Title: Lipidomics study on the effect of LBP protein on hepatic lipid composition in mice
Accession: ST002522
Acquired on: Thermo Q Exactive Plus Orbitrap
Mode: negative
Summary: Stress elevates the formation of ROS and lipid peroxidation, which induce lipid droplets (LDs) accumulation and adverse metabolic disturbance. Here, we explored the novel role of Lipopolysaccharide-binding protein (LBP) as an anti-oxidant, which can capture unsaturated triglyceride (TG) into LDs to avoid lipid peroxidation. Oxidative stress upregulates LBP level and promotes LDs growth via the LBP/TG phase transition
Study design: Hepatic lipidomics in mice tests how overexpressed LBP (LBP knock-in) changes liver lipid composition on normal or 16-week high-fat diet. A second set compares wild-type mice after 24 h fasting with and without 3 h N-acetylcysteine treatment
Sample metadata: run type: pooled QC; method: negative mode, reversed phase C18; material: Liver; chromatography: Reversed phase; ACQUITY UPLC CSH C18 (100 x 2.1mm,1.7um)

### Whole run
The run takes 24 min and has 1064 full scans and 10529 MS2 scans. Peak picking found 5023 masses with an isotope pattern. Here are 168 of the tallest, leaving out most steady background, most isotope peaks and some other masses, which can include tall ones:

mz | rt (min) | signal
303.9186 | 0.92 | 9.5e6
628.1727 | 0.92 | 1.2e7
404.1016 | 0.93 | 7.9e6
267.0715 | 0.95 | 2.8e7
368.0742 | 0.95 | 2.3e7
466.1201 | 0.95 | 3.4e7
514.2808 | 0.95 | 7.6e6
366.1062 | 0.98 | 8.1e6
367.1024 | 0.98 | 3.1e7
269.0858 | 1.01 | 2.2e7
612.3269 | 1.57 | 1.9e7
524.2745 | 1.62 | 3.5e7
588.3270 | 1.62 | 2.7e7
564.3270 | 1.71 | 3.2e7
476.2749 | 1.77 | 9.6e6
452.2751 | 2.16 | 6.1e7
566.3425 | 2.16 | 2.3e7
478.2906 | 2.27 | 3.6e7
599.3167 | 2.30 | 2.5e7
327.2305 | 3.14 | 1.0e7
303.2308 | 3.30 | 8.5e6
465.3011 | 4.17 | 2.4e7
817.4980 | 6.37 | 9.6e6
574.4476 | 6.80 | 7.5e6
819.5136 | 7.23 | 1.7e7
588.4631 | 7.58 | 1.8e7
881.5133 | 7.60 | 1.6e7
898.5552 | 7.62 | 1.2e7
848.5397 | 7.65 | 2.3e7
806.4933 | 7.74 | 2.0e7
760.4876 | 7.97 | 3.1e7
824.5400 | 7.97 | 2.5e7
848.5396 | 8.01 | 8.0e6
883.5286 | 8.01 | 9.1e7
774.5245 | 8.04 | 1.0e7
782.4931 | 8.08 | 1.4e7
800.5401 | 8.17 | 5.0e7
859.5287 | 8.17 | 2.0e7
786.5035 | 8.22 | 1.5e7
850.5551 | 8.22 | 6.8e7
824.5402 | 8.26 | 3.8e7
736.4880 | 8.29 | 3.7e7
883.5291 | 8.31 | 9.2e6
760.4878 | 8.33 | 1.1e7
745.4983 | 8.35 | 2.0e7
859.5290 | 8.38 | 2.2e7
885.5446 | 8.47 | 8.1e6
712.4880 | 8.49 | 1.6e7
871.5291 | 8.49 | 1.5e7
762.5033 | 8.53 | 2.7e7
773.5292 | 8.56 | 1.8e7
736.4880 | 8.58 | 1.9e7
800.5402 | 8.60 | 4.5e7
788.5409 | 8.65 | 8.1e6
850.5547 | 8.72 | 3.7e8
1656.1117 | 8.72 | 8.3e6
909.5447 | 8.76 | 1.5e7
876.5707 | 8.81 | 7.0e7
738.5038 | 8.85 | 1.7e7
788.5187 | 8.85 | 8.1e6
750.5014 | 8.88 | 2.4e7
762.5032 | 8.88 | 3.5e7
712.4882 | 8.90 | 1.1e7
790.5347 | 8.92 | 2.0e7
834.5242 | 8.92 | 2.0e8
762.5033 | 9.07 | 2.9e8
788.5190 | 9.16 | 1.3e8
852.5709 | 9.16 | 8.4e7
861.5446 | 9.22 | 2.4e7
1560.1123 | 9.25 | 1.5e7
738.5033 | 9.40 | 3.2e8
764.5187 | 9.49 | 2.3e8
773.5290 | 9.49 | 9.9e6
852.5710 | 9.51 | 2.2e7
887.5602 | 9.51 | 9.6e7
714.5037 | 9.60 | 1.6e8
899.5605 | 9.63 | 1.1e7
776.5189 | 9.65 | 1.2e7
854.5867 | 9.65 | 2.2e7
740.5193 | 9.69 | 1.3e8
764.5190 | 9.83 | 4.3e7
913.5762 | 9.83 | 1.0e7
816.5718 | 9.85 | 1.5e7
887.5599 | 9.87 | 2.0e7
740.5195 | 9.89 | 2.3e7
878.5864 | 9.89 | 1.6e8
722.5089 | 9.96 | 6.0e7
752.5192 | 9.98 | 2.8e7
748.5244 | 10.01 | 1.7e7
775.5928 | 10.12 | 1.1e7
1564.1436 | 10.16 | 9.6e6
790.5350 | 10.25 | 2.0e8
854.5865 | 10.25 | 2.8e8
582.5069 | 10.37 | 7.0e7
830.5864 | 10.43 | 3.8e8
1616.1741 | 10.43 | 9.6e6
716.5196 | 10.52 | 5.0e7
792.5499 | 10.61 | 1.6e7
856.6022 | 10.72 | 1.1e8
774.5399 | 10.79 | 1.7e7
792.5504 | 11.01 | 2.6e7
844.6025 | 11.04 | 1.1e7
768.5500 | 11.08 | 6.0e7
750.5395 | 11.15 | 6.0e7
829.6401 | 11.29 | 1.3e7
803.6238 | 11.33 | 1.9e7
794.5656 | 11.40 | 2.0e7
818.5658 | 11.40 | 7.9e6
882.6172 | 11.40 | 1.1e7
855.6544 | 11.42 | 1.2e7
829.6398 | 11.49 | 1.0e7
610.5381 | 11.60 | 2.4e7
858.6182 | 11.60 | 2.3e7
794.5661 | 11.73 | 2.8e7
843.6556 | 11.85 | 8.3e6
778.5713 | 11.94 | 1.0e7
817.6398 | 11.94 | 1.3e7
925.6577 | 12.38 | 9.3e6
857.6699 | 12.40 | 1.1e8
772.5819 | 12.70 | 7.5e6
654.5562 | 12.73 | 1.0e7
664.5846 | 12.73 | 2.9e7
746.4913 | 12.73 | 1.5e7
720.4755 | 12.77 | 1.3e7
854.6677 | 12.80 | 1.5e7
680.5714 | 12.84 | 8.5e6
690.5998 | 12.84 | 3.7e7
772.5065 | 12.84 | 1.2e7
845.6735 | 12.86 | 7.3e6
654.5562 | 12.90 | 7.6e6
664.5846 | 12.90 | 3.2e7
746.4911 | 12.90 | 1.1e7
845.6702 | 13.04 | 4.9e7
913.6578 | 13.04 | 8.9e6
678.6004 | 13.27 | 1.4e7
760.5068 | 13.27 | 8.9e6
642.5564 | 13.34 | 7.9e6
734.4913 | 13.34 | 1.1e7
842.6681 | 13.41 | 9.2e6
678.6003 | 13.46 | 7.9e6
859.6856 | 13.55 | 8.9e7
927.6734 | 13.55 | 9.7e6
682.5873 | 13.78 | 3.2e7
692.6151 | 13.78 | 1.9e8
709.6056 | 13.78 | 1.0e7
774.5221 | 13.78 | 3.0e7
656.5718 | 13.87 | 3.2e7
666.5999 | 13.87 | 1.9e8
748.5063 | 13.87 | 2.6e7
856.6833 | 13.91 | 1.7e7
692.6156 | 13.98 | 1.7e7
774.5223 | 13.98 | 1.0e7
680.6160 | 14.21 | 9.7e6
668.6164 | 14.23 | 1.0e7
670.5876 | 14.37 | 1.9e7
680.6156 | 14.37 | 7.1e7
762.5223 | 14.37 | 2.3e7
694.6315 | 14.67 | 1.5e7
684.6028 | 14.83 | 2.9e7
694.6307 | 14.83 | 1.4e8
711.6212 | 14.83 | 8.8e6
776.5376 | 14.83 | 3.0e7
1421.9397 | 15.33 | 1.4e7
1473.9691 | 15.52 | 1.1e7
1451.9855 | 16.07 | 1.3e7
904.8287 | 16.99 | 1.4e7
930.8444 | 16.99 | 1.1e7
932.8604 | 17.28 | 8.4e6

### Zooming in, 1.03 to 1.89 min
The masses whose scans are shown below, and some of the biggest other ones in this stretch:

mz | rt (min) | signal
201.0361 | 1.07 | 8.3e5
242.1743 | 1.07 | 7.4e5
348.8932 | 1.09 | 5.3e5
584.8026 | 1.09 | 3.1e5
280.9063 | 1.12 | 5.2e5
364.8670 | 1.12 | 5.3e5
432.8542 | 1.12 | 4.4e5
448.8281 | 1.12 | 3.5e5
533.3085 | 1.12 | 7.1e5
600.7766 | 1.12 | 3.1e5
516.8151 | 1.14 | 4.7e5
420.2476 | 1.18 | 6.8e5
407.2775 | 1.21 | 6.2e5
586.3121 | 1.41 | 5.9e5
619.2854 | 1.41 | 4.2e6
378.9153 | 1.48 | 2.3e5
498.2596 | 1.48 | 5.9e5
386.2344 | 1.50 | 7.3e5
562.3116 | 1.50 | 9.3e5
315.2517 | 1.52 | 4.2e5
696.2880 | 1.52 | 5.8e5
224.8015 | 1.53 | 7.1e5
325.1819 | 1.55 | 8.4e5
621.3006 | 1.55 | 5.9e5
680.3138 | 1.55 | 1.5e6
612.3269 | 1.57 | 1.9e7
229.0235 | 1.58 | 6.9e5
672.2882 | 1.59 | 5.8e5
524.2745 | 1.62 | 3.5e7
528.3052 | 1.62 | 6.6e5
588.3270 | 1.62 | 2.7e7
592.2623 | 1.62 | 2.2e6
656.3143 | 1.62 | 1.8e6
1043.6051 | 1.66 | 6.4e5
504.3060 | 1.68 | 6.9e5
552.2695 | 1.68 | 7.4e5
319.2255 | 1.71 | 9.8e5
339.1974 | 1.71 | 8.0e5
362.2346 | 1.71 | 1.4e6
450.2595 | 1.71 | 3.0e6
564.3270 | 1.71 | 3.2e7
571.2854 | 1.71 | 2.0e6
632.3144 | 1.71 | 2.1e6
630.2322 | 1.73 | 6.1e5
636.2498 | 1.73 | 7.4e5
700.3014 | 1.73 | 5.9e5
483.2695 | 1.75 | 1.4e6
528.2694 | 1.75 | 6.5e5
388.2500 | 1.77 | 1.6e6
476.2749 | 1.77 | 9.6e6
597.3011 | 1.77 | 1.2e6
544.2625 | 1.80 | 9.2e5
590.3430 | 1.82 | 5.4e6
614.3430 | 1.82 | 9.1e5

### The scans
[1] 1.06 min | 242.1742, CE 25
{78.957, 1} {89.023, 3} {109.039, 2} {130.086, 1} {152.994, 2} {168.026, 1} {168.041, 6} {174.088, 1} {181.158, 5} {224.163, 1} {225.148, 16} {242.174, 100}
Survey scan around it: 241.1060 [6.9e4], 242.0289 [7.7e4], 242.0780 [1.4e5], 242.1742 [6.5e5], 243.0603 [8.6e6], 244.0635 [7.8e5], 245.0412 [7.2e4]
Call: Mass differences fit NH3 to 225.148. Formula: undetermined. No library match.

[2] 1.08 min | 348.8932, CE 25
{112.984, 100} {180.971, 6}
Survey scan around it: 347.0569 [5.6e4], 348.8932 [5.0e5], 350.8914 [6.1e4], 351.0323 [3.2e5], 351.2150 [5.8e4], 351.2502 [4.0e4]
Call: Likely salt cluster ion: C5H3O8F3NaK2-. Confidence 0.91.

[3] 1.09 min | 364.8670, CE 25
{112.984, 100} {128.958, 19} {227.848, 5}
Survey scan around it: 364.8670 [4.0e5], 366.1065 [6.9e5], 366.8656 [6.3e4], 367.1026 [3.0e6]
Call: Likely inorganic or metal-containing ion. Confidence 0.80.

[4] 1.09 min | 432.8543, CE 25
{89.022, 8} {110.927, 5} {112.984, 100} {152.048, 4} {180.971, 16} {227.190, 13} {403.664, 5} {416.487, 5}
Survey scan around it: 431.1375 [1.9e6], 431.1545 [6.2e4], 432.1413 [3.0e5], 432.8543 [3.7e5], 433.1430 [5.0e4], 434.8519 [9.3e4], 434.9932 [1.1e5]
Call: Likely inorganic or metal-containing ion. Confidence 0.80.

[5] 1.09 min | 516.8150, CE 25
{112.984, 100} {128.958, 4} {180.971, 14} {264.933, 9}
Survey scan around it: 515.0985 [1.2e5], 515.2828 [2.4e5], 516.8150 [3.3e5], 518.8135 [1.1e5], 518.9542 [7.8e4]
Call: Likely inorganic or metal-containing ion. Confidence 0.80.

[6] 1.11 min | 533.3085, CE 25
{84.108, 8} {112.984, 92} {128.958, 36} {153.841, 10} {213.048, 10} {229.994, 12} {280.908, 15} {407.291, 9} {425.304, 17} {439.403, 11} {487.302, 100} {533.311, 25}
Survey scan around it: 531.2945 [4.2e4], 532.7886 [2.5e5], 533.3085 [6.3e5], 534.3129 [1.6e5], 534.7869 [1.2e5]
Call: The ion is C30H45O8-. Some main peaks are unassigned, so the spectrum may be mixed.

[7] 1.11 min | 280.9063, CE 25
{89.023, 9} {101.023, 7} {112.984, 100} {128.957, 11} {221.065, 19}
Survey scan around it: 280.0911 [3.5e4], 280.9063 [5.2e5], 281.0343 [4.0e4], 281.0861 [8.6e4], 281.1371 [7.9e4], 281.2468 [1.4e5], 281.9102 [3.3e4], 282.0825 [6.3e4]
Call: Likely inorganic or metal-containing ion. A better scan would help confirm this. Confidence 0.78.

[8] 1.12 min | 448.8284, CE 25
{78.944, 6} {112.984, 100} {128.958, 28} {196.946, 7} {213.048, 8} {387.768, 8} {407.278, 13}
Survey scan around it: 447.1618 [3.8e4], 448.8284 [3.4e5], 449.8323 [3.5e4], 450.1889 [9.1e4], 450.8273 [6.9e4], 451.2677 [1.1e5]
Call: Likely inorganic or metal-containing ion. Confidence 0.80.

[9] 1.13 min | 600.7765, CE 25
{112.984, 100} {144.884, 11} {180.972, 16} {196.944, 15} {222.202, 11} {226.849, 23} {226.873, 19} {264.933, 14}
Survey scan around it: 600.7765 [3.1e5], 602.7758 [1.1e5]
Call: Likely inorganic or metal-containing ion. Confidence 0.80.

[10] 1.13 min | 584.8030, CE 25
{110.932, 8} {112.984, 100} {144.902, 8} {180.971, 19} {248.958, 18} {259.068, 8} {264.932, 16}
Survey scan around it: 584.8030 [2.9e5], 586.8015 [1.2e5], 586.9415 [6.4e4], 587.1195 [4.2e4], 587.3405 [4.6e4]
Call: Likely inorganic or metal-containing ion. Confidence 0.80.

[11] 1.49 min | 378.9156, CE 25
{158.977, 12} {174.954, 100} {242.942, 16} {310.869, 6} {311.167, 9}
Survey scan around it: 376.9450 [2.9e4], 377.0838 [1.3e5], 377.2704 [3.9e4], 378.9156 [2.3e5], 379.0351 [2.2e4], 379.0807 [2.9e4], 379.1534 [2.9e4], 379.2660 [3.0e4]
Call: Likely inorganic or metal-containing ion. Confidence 0.80.

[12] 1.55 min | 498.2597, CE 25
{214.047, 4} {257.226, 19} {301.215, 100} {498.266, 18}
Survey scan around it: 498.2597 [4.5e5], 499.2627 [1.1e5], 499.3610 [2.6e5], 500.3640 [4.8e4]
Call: Level 3: LPE 20:5 | C25H42NO7P | [M-H]-.
Peak formulas, by exact mass: 214.047 C5H13NO6P- | 257.226 C19H29- | 301.215 C20H29O2-

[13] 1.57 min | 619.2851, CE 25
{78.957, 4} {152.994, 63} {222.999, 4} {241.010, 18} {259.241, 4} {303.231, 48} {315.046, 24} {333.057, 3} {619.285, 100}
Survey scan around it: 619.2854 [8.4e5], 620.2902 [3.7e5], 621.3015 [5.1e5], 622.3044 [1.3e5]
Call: Level 3: LPI 20:4 | C29H49O12P | [M-H]-.
Peak formulas, by exact mass: 152.994 C3H6O5P- | 222.999 C6H8O7P- | 241.010 C6H10O8P- | 259.241 C19H31- | 303.231 C20H31O2- | 315.046 C9H16O10P- | 333.057 C9H18O11P- | 619.285 precursor

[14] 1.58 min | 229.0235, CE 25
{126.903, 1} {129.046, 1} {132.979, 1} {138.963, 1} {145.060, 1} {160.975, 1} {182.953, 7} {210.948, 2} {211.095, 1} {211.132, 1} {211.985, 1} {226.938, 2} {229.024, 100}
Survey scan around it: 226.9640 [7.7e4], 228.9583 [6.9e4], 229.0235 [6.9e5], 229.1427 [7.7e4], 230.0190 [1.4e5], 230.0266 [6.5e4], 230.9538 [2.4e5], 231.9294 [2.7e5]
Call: Likely inorganic or metal-containing ion. Confidence 0.80.

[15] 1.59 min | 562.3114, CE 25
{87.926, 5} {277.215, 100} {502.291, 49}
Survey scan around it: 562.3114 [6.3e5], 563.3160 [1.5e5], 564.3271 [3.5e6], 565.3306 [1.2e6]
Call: Likely the lipid LPC 18:3 (C26H48NO7P, [M+HCOO]-). Confidence 0.82.
Peak formulas, by exact mass: 277.215 C18H29O2- | 502.291 C25H45NO7P- loss of C2H4O2

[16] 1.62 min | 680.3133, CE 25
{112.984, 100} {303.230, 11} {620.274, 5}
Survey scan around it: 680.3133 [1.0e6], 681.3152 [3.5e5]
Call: The ion is C32H52NNaO11P-. This ion alone may not settle the call. Some main peaks are unassigned, so the spectrum may be mixed.

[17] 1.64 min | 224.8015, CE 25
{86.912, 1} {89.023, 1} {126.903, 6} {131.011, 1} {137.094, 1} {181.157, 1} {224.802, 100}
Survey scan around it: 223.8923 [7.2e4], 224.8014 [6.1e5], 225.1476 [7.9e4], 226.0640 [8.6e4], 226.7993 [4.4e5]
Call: Likely inorganic or metal-containing ion. A better scan would help confirm this. Confidence 0.78.

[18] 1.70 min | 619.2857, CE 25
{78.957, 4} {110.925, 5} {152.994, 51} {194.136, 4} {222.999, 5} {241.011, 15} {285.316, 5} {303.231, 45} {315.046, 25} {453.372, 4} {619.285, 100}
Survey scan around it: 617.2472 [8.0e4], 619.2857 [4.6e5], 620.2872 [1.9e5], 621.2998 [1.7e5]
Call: [M-H]- of LPI 20:4, C29H49O12P (rule-based lipid annotation).
Peak formulas, by exact mass: 152.994 C3H6O5P- | 222.999 C6H8O7P- | 241.011 C6H10O8P- | 303.231 C20H31O2- | 315.046 C9H16O10P- | 619.285 precursor

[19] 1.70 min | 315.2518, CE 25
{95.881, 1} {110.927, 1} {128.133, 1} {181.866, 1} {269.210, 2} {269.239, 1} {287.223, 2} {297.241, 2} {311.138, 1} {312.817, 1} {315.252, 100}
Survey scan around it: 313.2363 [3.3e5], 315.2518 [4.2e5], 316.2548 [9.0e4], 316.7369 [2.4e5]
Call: Best ion formula, uncertain: C18H35O4-.

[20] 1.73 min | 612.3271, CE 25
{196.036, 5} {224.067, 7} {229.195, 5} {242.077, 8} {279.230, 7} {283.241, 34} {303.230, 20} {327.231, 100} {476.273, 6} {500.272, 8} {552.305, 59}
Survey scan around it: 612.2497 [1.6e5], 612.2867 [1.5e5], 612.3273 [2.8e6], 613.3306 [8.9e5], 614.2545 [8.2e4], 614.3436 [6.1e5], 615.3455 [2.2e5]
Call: Fragments are those of a lysophosphatidylcholine. Mass fits LPC 22:6, C30H50NO7P, as [M+HCOO]-.
Peak formulas, by exact mass: 196.036 C5H11NO5P- | 229.195 C17H25- | 279.230 C18H31O2- | 283.241 C21H31- | 303.230 C20H31O2- | 327.231 C22H31O2- | 552.305 C29H47NO7P- loss of C2H4O2

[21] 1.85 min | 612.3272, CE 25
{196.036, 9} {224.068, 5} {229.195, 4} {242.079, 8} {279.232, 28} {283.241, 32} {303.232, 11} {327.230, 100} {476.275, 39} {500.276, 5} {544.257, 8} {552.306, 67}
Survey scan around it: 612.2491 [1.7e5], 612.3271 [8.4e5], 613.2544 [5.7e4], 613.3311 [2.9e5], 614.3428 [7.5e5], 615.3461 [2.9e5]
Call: lysophosphatidylcholine; LPC 22:6; C30H50NO7P; [M+HCOO]-.
Peak formulas, by exact mass: 196.036 C5H11NO5P- | 224.068 C7H15NO5P- | 229.195 C17H25- | 242.079 C7H17NO6P- | 283.241 C21H31- | 327.230 C22H31O2- | 476.275 C23H43NO7P- | 552.306 C29H47NO7P- loss of C2H4O2

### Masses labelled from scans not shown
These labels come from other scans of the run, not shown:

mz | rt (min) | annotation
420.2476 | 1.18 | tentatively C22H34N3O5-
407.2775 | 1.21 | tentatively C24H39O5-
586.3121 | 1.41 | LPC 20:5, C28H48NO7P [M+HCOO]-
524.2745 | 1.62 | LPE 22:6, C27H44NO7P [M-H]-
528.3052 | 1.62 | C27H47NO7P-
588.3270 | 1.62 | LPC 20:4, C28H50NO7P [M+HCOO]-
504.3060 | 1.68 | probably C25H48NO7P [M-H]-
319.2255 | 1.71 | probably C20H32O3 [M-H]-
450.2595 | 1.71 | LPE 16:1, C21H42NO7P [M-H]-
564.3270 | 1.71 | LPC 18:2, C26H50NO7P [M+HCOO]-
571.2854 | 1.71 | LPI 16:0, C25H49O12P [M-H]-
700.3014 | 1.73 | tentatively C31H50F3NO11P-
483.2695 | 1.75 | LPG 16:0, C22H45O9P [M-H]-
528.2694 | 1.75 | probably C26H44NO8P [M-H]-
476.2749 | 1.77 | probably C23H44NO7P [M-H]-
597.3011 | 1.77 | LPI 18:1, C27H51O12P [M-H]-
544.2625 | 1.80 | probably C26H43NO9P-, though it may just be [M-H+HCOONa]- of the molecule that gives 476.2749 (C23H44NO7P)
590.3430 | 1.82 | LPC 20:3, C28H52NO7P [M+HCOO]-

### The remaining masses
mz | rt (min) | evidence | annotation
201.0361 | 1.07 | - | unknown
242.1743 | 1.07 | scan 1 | unknown
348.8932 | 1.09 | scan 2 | probably a salt cluster ion
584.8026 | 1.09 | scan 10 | probably an inorganic or metal-containing ion
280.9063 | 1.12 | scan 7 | probably an inorganic or metal-containing ion
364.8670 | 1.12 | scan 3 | probably an inorganic or metal-containing ion
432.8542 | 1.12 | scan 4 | probably an inorganic or metal-containing ion
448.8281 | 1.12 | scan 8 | probably an inorganic or metal-containing ion
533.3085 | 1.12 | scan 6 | probably C30H45O8- (the spectrum may be mixed)
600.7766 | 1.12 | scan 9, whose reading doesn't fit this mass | unknown
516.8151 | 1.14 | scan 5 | probably an inorganic or metal-containing ion
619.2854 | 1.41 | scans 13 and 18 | LPI 20:4, C29H49O12P [M-H]-
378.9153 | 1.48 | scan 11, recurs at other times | probably an inorganic or metal-containing ion (perhaps background, or a peak's tail)
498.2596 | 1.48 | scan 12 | LPE 20:5, C25H42NO7P [M-H]-
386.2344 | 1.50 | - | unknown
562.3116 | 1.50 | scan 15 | likely LPC 18:3, C26H48NO7P [M+HCOO]-
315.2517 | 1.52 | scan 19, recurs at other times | tentatively C18H35O4- (perhaps background, or a peak's tail)
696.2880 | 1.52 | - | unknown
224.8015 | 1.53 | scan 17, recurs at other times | probably an inorganic or metal-containing ion (perhaps background, or a peak's tail)
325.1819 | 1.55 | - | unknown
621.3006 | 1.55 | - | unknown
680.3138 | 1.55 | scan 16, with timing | probably [M+HCOO+HCOONa]- of the molecule that gives 612.3269 (LPC 22:6)
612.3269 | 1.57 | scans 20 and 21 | LPC 22:6, C30H50NO7P [M+HCOO]-
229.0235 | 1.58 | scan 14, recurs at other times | probably an inorganic or metal-containing ion (perhaps background, or a peak's tail)
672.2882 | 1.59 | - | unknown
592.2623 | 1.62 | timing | probably [M-H+HCOONa]- of the molecule that gives 524.2745 (LPE 22:6)
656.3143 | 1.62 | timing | probably [M+HCOO+HCOONa]- of the molecule that gives 588.3270 (LPC 20:4)
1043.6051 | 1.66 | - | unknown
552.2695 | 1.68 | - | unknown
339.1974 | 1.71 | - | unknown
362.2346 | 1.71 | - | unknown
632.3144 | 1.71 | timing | probably [M+HCOO+HCOONa]- of the molecule that gives 564.3270 (LPC 18:2)
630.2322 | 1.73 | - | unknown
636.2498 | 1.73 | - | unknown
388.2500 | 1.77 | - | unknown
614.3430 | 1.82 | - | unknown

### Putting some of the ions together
- At 1.57 min, 2 masses probably come from one molecule, LPC 22:6 (C30H50NO7P): 612.3269 [M+HCOO]- and 680.3138 [M+HCOO+HCOONa]-.
- At 1.62 min, 2 masses probably come from one molecule, LPE 22:6 (C27H44NO7P): 524.2745 [M-H]- and 592.2623 [M-H+HCOONa]-.
- At 1.62 min, 2 masses probably come from one molecule, LPC 20:4 (C28H50NO7P): 588.3270 [M+HCOO]- and 656.3143 [M+HCOO+HCOONa]-.
- At 1.71 min, 2 masses probably come from one molecule, LPC 18:2 (C26H50NO7P): 564.3270 [M+HCOO]- and 632.3144 [M+HCOO+HCOONa]-.